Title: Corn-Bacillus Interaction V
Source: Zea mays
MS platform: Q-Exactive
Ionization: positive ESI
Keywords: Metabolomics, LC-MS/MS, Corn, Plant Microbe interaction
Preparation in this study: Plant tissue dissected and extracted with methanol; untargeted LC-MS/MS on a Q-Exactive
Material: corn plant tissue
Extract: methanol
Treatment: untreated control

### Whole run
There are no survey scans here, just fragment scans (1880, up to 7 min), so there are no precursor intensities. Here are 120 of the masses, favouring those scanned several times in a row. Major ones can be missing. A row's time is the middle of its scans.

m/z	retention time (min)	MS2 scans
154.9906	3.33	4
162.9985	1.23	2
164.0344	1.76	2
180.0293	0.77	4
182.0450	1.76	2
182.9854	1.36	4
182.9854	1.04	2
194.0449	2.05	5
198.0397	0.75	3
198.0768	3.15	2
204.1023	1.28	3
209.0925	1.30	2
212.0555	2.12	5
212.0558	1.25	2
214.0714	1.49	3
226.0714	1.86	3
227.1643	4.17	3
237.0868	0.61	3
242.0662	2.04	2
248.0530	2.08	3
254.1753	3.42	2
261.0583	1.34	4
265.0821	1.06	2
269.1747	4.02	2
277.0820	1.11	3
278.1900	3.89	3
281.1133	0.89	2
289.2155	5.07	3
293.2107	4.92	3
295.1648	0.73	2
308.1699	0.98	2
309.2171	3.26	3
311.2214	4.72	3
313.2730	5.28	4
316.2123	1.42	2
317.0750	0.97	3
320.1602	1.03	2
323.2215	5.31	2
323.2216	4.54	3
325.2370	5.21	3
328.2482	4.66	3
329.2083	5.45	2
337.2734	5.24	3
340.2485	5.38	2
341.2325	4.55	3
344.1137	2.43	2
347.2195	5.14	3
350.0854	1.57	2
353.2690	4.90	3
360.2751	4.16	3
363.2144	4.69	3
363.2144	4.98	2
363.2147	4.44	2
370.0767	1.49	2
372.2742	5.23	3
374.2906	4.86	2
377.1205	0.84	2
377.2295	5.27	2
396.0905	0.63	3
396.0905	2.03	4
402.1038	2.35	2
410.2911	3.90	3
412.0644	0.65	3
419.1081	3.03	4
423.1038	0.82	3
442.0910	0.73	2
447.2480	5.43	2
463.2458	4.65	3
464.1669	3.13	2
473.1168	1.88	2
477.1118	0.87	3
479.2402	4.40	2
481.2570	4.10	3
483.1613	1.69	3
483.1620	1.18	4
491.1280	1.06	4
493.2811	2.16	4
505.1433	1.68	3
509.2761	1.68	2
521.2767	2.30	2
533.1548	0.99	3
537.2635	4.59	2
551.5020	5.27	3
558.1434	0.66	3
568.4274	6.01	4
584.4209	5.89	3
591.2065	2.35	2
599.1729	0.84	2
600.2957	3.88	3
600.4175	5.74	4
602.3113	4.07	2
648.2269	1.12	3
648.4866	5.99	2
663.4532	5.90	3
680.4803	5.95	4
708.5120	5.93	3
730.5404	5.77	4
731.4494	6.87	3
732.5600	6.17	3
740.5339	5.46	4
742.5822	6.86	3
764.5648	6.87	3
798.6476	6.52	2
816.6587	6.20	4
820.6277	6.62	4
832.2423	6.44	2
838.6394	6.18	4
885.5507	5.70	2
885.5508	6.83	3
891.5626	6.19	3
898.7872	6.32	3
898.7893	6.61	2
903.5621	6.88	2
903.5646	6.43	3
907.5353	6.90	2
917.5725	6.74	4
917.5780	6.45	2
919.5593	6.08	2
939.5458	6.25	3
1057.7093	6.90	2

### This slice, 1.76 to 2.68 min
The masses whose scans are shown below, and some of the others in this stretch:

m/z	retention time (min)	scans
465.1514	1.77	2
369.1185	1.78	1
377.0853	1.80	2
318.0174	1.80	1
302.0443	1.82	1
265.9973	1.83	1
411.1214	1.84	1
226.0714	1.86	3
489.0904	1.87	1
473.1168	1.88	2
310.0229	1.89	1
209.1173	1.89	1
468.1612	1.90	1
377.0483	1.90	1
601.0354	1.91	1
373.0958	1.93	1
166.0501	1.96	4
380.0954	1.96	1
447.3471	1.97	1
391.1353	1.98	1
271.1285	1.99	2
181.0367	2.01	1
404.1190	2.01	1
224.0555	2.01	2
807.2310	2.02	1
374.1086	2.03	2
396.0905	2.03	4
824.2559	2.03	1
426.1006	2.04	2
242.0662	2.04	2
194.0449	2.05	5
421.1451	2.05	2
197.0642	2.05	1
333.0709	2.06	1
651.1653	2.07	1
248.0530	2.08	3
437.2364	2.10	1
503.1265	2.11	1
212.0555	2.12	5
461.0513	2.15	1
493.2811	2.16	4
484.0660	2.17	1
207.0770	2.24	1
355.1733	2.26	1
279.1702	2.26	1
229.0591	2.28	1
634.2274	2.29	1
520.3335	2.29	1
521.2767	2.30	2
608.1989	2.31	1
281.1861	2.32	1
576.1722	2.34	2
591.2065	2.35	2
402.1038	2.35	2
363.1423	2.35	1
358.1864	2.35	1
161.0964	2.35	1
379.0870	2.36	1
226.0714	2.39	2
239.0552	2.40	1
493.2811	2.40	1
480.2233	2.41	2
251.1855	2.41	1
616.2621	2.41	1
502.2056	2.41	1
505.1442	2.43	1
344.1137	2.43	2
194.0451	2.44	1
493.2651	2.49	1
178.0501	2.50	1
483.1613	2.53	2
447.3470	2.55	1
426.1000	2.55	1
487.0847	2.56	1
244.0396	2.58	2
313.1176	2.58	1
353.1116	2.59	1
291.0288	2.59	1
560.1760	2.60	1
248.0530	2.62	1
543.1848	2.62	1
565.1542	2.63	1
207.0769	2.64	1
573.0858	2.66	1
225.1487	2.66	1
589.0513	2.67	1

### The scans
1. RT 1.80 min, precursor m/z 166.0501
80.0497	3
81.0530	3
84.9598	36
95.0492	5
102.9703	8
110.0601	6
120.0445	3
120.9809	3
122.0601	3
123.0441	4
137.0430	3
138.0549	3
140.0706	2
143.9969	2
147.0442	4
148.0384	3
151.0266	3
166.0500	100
Ion formula C8H8NO3+; adduct and structure open. May be an in-source fragment.

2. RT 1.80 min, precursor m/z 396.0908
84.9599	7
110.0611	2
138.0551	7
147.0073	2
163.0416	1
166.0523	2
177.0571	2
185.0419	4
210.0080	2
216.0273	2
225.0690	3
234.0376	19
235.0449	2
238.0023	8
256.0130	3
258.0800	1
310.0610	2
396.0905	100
Tentatively DIMBOA + O-Hex, COc1ccc2c(c1)OC(OC1OC(CO)C(O)C(O)C1O)C(=O)N2O or a related isomer (C15H19NO10, [M+Na]+).
Peak assignments: m/z 110.0611 C6H8NO+; m/z 138.0551 C7H8NO2+; m/z 185.0419 C6H10NaO5+; m/z 216.0273 C9H7NNaO4+; m/z 234.0376 C9H9NNaO5+; m/z 235.0449 C8H11O8+; m/z 396.0905 C15H19NNaO10+ (precursor)

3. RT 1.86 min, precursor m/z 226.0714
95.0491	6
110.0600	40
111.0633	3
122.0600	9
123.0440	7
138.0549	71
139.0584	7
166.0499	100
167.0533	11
Tentative: HDMBOA (C10H11NO5, [M+H]+), COc1ccc2c(c1)OC(O)C(=O)N2OC, or a close isomer. Compound class: Organoheterocyclic compounds / Benzoxazines.
Peak assignments: m/z 110.0600 C6H8NO+; m/z 122.0600 C7H8NO+; m/z 138.0549 C7H8NO2+ (C3H4O3 lost); m/z 166.0499 C8H8NO3+ (C2H4O2 lost)

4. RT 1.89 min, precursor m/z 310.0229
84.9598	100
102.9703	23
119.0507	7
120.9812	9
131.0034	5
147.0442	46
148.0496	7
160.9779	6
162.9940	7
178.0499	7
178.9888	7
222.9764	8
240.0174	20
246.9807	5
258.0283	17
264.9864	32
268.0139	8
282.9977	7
Likely calcium adduct ion: CaC9H10N4O6+.

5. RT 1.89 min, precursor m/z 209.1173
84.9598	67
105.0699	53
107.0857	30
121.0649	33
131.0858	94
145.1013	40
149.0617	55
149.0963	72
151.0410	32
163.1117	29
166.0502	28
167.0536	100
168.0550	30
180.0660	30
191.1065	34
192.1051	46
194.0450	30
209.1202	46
Ion formula C12H17O3+; adduct and structure open.

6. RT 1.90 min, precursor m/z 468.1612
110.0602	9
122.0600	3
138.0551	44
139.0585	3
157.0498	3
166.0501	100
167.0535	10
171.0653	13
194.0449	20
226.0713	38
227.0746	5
Elutes with scan 3, and together they fit one molecule, C10H11NO5, as [M+H]+ there and [2M+NH4]+ here. Tentatively HDMBOA, COc1ccc2c(c1)OC(O)C(=O)N2OC (C10H11NO5, [2M+NH4]+). Another ion of the same compound would help confirm this.
Peak assignments: m/z 110.0602 C6H8NO+; m/z 138.0551 C7H8NO2+; m/z 166.0501 C8H8NO3+; m/z 171.0653 C8H11O4+; m/z 194.0449 C9H8NO4+; m/z 226.0713 C10H12NO5+

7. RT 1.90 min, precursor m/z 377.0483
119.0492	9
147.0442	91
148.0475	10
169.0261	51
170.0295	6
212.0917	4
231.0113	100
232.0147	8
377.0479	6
Tentatively O=C(O)CC(O)(C(=O)O)C(OC(=O)C=Cc1ccc(O)cc1)C(=O)O (C15H14O10, [M+Na]+).
Peak assignments: m/z 119.0492 C8H7O+; m/z 147.0442 C9H7O2+; m/z 169.0261 C9H6NaO2+; m/z 231.0113 C6H8NaO8+; m/z 377.0479 C15H14NaO10+ (precursor)
Chance of each structure for C15H14O10 [M+Na]+: O=C(O)CC(O)(C(=O)O)C(OC(=O)C=Cc1ccc(O)cc1)C(=O)O (0.61); none of these (0.39)

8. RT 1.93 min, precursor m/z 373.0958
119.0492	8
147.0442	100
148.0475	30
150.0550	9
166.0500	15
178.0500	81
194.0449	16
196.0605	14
C15H18NO10+; most likely C15H17NO10 as [M+H]+. No structure assigned. The selected precursor is its M+1 isotope peak.

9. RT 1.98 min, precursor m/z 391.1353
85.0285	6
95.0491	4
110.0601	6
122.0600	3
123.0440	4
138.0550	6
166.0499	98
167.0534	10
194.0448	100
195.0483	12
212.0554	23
Comes out with scan 2, and together they fit one molecule, C15H19NO10, as [M+Na]+ there and [M+NH4]+ here. DIMBOA + O-Hex, COc1ccc2c(c1)OC(OC1OC(CO)C(O)C(O)C1O)C(=O)N2O or a close isomer (C15H19NO10, [M+NH4]+). Likely class: Organooxygen compounds.
Peak assignments: m/z 85.0285 C4H5O2+; m/z 110.0601 C6H8NO+; m/z 123.0440 C7H7O2+; m/z 138.0550 C7H8NO2+; m/z 166.0499 C8H8NO3+; m/z 194.0448 C9H8NO4+; m/z 212.0554 C9H10NO5+

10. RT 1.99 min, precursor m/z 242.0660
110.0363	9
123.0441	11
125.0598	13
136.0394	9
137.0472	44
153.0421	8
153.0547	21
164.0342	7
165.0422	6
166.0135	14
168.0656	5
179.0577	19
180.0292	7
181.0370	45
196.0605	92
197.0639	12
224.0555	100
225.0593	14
Ion formula C10H12NO6+; adduct and structure open.
Peak assignments: m/z 123.0441 C7H7O2+; m/z 125.0598 C7H9O2+; m/z 136.0394 C7H6NO2+; m/z 137.0472 C7H7NO2+•; m/z 153.0547 C8H9O3+ (C2H3NO3 lost); m/z 164.0342 C8H6NO3+ (C2H6O3 lost); m/z 166.0135 C7H4NO4+ (C3H8O2 lost); m/z 168.0656 C8H10NO3+ (C2H2O3 lost); m/z 179.0577 C9H9NO3+•; m/z 180.0292 C8H6NO4+ (C2H6O2 lost); m/z 181.0370 C8H7NO4+•; m/z 196.0605 C9H10NO4+ (CH2O2 lost); m/z 224.0555 C10H10NO5+ (H2O lost)

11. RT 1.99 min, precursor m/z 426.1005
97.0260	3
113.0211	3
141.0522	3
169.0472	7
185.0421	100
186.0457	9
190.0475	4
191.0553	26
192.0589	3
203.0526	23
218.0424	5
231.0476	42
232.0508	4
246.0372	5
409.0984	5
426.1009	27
C16H21NNaO11+; most likely C16H21NO11 as [M+Na]+. No structure assigned. Likely class: Organooxygen compounds.
Peak assignments: m/z 169.0472 C6H10NaO4+; m/z 185.0421 C6H10NaO5+; m/z 191.0553 C7H11O6+; m/z 203.0526 C6H12NaO6+; m/z 218.0424 C9H9NNaO4+; m/z 231.0476 C7H12NaO7+; m/z 246.0372 C10H9NNaO5+; m/z 426.1009 C16H21NNaO11+ (precursor)
Chance of each structure for C16H21NO11 [M+Na]+: COc1ccc2c(c1OC)OC(OC1OC(CO)C(O)C(O)C1O)C(=O)N2O (0.46); COc1ccc2c(c1)OC(O)(C1(O)C(O)OC(CO)C(O)C1O)C(=O)N2OC (0.05); COc1cc2c(cc1OC)N(O)C(=O)C(OC1OC(CO)C(O)C(O)C1O)O2 (in silico) (0.04); COc1c(CO)ccc2c1OC(OC1OC(CO)C(O)C(O)C1O)C(=O)N2O (0.04); none of these (0.41)

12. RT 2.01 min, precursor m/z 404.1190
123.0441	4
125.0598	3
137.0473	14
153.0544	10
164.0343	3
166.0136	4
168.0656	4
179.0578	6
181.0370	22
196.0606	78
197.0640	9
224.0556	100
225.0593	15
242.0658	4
Appears at about the same time as scan 11, and the two masses fit one molecule, C16H21NO11, as [M+Na]+ there and [M+H]+ here. Tentatively COc1ccc2c(c1OC)OC(OC1OC(CO)C(O)C(O)C1O)C(=O)N2O or a related isomer (C16H21NO11, [M+H]+). Likely class: Organooxygen compounds.
Peak assignments: m/z 137.0473 C7H7NO2+•; m/z 153.0544 C8H9O3+; m/z 181.0370 C8H7NO4+•; m/z 196.0606 C9H10NO4+; m/z 224.0556 C10H10NO5+; m/z 242.0658 C10H12NO6+

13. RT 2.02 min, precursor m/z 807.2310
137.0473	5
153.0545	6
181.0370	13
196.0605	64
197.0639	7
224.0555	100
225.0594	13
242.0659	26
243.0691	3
Comes out with scan 12, and the two masses fit one molecule, C16H21NO11, as [M+H]+ there and [2M+H]+ here. That would make the ion C32H43N2O22+.
Peak assignments: m/z 153.0545 C8H9O3+; m/z 181.0370 C8H7NO4+•; m/z 196.0605 C9H10NO4+; m/z 224.0555 C10H10NO5+; m/z 242.0659 C10H12NO6+

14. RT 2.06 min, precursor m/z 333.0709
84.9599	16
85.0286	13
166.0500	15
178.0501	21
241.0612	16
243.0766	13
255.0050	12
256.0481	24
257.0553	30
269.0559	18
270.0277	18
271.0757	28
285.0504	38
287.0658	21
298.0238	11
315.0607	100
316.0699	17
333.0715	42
C15H13N2O7+; most likely C15H12N2O7 as [M+H]+. No structure assigned.
Peak assignments: m/z 85.0286 C4H5O2+; m/z 166.0500 C8H8NO3+; m/z 178.0501 C9H8NO3+; m/z 241.0612 C13H9N2O3+ (C2H4O4 lost); m/z 243.0766 C13H11N2O3+ (C2H2O4 lost); m/z 256.0481 C13H8N2O4+•; m/z 257.0553 C13H9N2O4+ (C2H4O3 lost); m/z 269.0559 C14H9N2O4+ (CH2O2 + H2O lost); m/z 285.0504 C14H9N2O5+ (CH4O2 lost); m/z 287.0658 C14H11N2O5+ (CH2O2 lost); m/z 315.0607 C15H11N2O6+ (H2O lost); m/z 316.0699 C15H12N2O6+•; m/z 333.0715 C15H13N2O7+ (precursor)

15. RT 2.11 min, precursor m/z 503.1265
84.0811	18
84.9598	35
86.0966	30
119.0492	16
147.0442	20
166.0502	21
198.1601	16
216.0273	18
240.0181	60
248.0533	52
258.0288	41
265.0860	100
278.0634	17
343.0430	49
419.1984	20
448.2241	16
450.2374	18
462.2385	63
Low-mass fragments fit 86.0966 C5H12N+, 84.0811 C5H10N+. No confident formula. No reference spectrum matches.

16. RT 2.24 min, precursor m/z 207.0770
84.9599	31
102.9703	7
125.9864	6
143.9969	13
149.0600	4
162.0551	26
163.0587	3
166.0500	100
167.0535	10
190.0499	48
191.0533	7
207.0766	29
Best ion formula, uncertain: C10H11N2O3+. A better scan would help confirm this.
Peak assignments: m/z 162.0551 C9H8NO2+ (CH3NO lost); m/z 166.0500 C8H8NO3+ (C2H3N lost); m/z 190.0499 C10H8NO3+ (NH3 lost); m/z 207.0766 C10H11N2O3+ (precursor)

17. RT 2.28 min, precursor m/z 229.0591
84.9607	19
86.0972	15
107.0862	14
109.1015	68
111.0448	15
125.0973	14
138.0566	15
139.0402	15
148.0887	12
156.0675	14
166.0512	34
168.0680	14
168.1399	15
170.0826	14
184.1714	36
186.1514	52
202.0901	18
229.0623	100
Best ion formula, uncertain: C10H10N2NaO3+. Another ion of the same compound would help confirm this.

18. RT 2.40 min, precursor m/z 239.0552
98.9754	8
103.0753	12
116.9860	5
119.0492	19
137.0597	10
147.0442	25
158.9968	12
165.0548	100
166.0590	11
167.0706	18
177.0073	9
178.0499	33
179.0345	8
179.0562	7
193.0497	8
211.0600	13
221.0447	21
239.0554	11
C11H11O6+; most likely C11H10O6 as [M+H]+. No structure assigned.
Peak assignments: m/z 119.0492 C8H7O+; m/z 137.0597 C8H9O2+; m/z 147.0442 C9H7O2+ (C2H4O4 lost); m/z 165.0548 C9H9O3+ (C2H2O3 lost); m/z 167.0706 C9H11O3+ (C2O3 lost); m/z 179.0345 C9H7O4+ (C2H4O2 lost); m/z 193.0497 C10H9O4+ (CH2O2 lost); m/z 211.0600 C10H11O5+ (CO lost); m/z 221.0447 C11H9O5+ (H2O lost); m/z 239.0554 C11H11O6+ (precursor)

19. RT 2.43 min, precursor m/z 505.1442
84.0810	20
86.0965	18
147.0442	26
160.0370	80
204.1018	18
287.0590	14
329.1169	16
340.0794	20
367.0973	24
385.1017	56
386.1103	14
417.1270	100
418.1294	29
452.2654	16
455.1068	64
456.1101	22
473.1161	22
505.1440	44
Mass differences fit CH4O to 473.1161. Low-mass fragments fit 86.0965 C5H12N+, 84.0810 C5H10N+. No confident formula. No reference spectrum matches.

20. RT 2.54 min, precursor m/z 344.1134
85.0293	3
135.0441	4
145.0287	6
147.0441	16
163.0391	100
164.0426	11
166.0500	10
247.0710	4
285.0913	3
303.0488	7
C18H18NO6+; most likely C18H17NO6 as [M+H]+. No structure assigned.
Peak assignments: m/z 135.0441 C8H7O2+; m/z 145.0287 C9H5O2+; m/z 147.0441 C9H7O2+; m/z 163.0391 C9H7O3+; m/z 166.0500 C8H8NO3+
Chance of each structure for C18H17NO6 [M+H]+: O=C(C=Cc1ccc(O)c(O)c1)NC(Cc1ccc(O)cc1)C(=O)O (0.35); none of these (0.65)

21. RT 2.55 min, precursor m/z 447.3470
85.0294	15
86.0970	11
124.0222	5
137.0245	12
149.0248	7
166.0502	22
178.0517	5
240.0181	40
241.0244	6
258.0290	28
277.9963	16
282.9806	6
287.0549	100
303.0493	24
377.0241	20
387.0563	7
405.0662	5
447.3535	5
Low-mass fragments fit 86.0970 C5H12N+, 85.0294 C4H5O2+. No confident formula. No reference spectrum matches.

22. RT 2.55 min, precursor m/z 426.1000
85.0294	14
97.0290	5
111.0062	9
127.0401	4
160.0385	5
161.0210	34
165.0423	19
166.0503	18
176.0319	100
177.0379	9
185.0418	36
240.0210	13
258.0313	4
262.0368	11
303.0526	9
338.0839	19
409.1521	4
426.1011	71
C16H21NNaO11+; most likely C16H21NO11 as [M+Na]+. No structure assigned.
Peak assignments: m/z 85.0294 C4H5O2+; m/z 97.0290 C5H5O2+; m/z 111.0062 C3H4NaO3+; m/z 127.0401 C6H7O3+; m/z 160.0385 C9H6NO2+; m/z 161.0210 C7H6NaO3+; m/z 165.0423 C8H7NO3+•; m/z 166.0503 C8H8NO3+; m/z 176.0319 C7H7NNaO3+; m/z 185.0418 C6H10NaO5+; m/z 338.0839 C13H17NNaO8+ (C3H4O3 lost); m/z 426.1011 C16H21NNaO11+ (precursor)

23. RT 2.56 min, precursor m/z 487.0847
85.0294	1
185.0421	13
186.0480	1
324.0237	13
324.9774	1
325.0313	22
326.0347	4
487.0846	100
Tentatively Hyperoside, O=c1c(OC2OC(CO)C(O)C(O)C2O)c(-c2ccc(O)c(O)c2)oc2cc(O)cc(O)c12 or a related isomer (C21H20O12, [M+Na]+). Likely class: Flavonoids.
Peak assignments: m/z 185.0421 C6H10NaO5+; m/z 324.0237 C15H9NaO7+•; m/z 325.0313 C15H10NaO7+; m/z 487.0846 C21H20NaO12+ (precursor)

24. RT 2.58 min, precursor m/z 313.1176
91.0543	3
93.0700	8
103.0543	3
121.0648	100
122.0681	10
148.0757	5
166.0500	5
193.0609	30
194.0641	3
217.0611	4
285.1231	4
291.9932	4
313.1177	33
C17H17N2O4+; most likely C17H16N2O4 as [M+H]+. No structure assigned. A better scan would help confirm this.
Peak assignments: m/z 93.0700 C7H9+; m/z 121.0648 C8H9O+; m/z 148.0757 C9H10NO+; m/z 166.0500 C8H8NO3+; m/z 193.0609 C9H9N2O3+; m/z 313.1177 C17H17N2O4+ (precursor)
Chance of each structure: O=C1COc2cc(C(=O)NC3CCCc4occc43)ccc2N1 as [M+H]+ (0.09); Miraxanthin-III, O=C(O)C1=CC(=CC=NCCc2ccc(O)cc2)CC(C(=O)O)N1 as [M+H-H2O]+ (0.04); O=C(C=Cc1ccc([N+](=O)[O-])cc1)NCCc1ccc(O)cc1 as [M+H]+ (0.03); none of these (0.84)

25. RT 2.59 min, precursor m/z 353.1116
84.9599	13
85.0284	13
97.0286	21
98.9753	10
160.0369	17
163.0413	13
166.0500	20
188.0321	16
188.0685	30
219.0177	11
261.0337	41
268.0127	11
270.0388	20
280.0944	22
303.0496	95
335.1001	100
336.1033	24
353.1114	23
Mass differences fit H2O to 335.1001. Low-mass fragments fit 85.0284 C4H5O2+. No confident formula. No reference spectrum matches.

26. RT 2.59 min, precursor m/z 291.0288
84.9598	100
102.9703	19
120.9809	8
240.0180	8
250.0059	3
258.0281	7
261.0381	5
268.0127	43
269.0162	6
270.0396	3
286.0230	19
Likely calcium adduct ion: CaC11H11N2O5+.

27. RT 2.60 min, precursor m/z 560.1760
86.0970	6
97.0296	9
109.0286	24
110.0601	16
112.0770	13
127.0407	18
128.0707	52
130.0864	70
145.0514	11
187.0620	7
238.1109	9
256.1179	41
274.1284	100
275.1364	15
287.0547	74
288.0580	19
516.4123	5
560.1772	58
C27H30NO12+; most likely C27H29NO12 as [M+H]+. No structure assigned.
Peak assignments: m/z 86.0970 C5H12N+; m/z 109.0286 C6H5O2+; m/z 110.0601 C6H8NO+; m/z 128.0707 C6H10NO2+; m/z 130.0864 C6H12NO2+; m/z 145.0514 C9H7NO+•; m/z 256.1179 C12H18NO5+; m/z 274.1284 C12H20NO6+; m/z 287.0547 C15H11O6+; m/z 560.1772 C27H30NO12+ (precursor)

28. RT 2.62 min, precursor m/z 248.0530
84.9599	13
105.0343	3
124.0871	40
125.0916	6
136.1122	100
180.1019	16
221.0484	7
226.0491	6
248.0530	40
Ion formula C10H11NNaO5+; adduct and structure open. Another ion of the same compound would help confirm this. Some main peaks are unassigned, so the spectrum may be mixed.

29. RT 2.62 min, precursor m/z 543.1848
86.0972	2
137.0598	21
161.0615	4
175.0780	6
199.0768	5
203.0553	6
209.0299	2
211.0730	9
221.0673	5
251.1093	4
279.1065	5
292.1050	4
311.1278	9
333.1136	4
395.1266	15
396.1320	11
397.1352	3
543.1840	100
Low-mass fragments fit 86.0972 C5H12N+. No confident formula. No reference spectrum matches.

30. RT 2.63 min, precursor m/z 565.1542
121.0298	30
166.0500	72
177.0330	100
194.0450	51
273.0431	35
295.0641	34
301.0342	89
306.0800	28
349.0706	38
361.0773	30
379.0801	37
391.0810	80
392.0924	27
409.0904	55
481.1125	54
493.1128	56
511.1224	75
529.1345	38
C26H29O14+; most likely C26H28O14 as [M+H]+. No structure assigned.
Peak assignments: m/z 301.0342 C15H9O7+; m/z 361.0773 C14H17O11+; m/z 481.1125 C25H21O10+; m/z 493.1128 C26H21O10+; m/z 511.1224 C26H23O11+ (3 H2O lost); m/z 529.1345 C26H25O12+ (2 H2O lost)

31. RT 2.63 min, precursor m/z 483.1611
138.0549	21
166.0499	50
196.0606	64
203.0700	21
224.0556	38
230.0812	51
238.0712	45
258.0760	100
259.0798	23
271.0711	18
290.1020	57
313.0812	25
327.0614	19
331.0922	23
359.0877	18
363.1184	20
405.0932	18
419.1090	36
Best ion formula, uncertain: C21H27N2O11+.
Peak assignments: m/z 138.0549 C7H8NO2+; m/z 166.0499 C8H8NO3+; m/z 196.0606 C9H10NO4+; m/z 203.0700 C12H11O3+; m/z 224.0556 C10H10NO5+; m/z 230.0812 C13H12NO3+; m/z 238.0712 C11H12NO5+; m/z 258.0760 C14H12NO4+; m/z 271.0711 C14H11N2O4+; m/z 290.1020 C15H16NO5+; m/z 313.0812 C13H15NO8+•; m/z 331.0922 C16H15N2O6+; m/z 363.1184 C17H19N2O7+; m/z 405.0932 C18H17N2O9+; m/z 419.1090 C19H19N2O9+

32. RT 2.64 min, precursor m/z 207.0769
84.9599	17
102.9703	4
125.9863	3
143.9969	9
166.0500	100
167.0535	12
Ranked ion formulas (unconfirmed): C10H11N2O3+, score 0.59. The first would be C10H10N2O3 as [M+H]+. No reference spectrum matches.

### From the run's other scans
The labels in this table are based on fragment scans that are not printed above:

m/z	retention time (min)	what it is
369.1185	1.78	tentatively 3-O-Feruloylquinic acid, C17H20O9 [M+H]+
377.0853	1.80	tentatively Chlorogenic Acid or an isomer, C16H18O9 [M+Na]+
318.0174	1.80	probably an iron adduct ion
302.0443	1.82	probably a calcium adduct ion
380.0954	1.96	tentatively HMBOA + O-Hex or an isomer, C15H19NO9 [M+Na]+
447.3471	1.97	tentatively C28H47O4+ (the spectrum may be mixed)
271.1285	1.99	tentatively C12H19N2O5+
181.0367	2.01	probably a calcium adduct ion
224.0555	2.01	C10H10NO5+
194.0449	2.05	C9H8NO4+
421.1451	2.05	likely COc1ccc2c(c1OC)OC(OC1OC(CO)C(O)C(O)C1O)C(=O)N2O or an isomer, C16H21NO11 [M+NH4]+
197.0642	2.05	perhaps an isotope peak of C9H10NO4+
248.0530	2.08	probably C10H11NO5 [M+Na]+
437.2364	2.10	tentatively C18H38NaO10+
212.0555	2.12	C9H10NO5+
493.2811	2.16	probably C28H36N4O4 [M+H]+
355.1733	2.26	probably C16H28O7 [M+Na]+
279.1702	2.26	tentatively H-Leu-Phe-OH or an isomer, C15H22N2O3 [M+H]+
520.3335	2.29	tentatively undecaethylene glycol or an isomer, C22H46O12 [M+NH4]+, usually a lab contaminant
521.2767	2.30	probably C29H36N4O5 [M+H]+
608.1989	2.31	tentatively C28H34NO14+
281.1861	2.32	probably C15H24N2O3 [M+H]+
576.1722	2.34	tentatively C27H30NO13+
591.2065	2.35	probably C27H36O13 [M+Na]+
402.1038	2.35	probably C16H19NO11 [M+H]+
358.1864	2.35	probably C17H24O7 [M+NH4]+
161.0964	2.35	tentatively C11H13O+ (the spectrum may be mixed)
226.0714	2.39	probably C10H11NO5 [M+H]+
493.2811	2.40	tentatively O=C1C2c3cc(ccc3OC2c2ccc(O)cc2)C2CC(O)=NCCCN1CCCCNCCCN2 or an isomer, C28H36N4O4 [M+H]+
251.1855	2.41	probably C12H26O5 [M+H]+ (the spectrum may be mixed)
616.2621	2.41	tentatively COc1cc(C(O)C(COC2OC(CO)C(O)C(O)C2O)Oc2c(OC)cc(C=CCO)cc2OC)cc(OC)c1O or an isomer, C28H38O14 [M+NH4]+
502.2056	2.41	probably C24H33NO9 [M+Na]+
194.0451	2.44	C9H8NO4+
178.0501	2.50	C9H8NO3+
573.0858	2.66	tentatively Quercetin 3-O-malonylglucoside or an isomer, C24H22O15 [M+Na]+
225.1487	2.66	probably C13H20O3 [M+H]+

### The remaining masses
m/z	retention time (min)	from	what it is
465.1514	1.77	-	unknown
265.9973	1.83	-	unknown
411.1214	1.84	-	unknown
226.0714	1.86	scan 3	tentatively HDMBOA or an isomer, C10H11NO5 [M+H]+
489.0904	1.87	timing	probably [2M+K]+ of the molecule that gives 226.0714 (tentatively HDMBOA or an isomer)
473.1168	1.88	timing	probably [2M+Na]+ of the molecule that gives 226.0714 (tentatively HDMBOA or an isomer)
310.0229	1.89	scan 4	probably a calcium adduct ion
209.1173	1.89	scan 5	probably C12H17O3+
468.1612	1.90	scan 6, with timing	probably [2M+NH4]+ of the molecule that gives 226.0714 (tentatively HDMBOA or an isomer)
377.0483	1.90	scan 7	tentatively O=C(O)CC(O)(C(=O)O)C(OC(=O)C=Cc1ccc(O)cc1)C(=O)O, C15H14O10 [M+Na]+
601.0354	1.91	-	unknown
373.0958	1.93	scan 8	perhaps an isotope peak of C15H18NO10+
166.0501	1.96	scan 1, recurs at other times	probably C8H8NO3+ (perhaps background, or a peak's tail)
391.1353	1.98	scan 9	DIMBOA + O-Hex or an isomer, C15H19NO10 [M+NH4]+
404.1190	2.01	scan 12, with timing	probably [M+H]+ of the molecule that gives 421.1451 (C16H21NO11)
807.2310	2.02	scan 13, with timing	probably [2M+H]+ of the molecule that gives 421.1451 (C16H21NO11)
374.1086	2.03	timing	probably [M+H]+ of the molecule that gives 391.1353 (DIMBOA + O-Hex or an isomer)
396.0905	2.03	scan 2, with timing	probably [M+Na]+ of the molecule that gives 391.1353 (DIMBOA + O-Hex or an isomer)
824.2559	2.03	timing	probably [2M+NH4]+ of the molecule that gives 421.1451 (C16H21NO11)
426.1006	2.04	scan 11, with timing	probably [M+Na]+ of the molecule that gives 421.1451 (C16H21NO11)
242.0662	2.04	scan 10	C10H12NO6+
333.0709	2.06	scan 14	probably C15H12N2O7 [M+H]+
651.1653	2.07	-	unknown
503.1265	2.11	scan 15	unknown
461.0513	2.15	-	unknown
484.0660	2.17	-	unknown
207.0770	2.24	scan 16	tentatively C10H11N2O3+
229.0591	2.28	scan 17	tentatively C10H10N2NaO3+
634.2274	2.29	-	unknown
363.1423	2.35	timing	probably [M+Na]+ of the molecule that gives 358.1864 (C17H24O7)
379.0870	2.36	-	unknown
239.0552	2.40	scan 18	probably C11H10O6 [M+H]+
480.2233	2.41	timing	probably [M+H]+ of the molecule that gives 502.2056 (C24H33NO9)
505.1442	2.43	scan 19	unknown
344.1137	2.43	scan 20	probably C18H17NO6 [M+H]+
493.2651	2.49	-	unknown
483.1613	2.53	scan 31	tentatively C21H27N2O11+
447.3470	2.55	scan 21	unknown
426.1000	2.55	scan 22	probably C16H21NO11 [M+Na]+
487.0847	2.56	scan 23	tentatively Hyperoside or an isomer, C21H20O12 [M+Na]+
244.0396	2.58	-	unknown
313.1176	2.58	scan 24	probably C17H16N2O4 [M+H]+
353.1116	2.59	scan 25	unknown
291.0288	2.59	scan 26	probably a calcium adduct ion
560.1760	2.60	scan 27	probably C27H29NO12 [M+H]+
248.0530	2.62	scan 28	probably C10H11NNaO5+ (the spectrum may be mixed)
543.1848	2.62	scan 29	unknown
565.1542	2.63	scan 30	probably C26H28O14 [M+H]+
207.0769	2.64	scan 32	unknown
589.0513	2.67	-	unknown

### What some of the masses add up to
- At 1.86 min, 4 masses probably come from one molecule, tentatively HDMBOA or an isomer (C10H11NO5): 226.0714 [M+H]+, 473.1168 [2M+Na]+, 468.1612 [2M+NH4]+ and 489.0904 [2M+K]+.
- At 1.98 min, 3 masses probably come from one molecule, DIMBOA + O-Hex or an isomer (C15H19NO10): 391.1353 [M+NH4]+, 374.1086 [M+H]+ and 396.0905 [M+Na]+.
- At 2.05 min, 5 masses probably come from one molecule, likely COc1ccc2c(c1OC)OC(OC1OC(CO)C(O)C(O)C1O)C(=O)N2O or an isomer (C16H21NO11): 421.1451 [M+NH4]+, 404.1190 [M+H]+, 426.1006 [M+Na]+, 807.2310 [2M+H]+ and 824.2559 [2M+NH4]+.
- At 2.35 min, 2 masses probably come from one molecule, C17H24O7: 358.1864 [M+NH4]+ and 363.1423 [M+Na]+.
- At 2.41 min, 2 masses probably come from one molecule, C24H33NO9: 502.2056 [M+Na]+ and 480.2233 [M+H]+.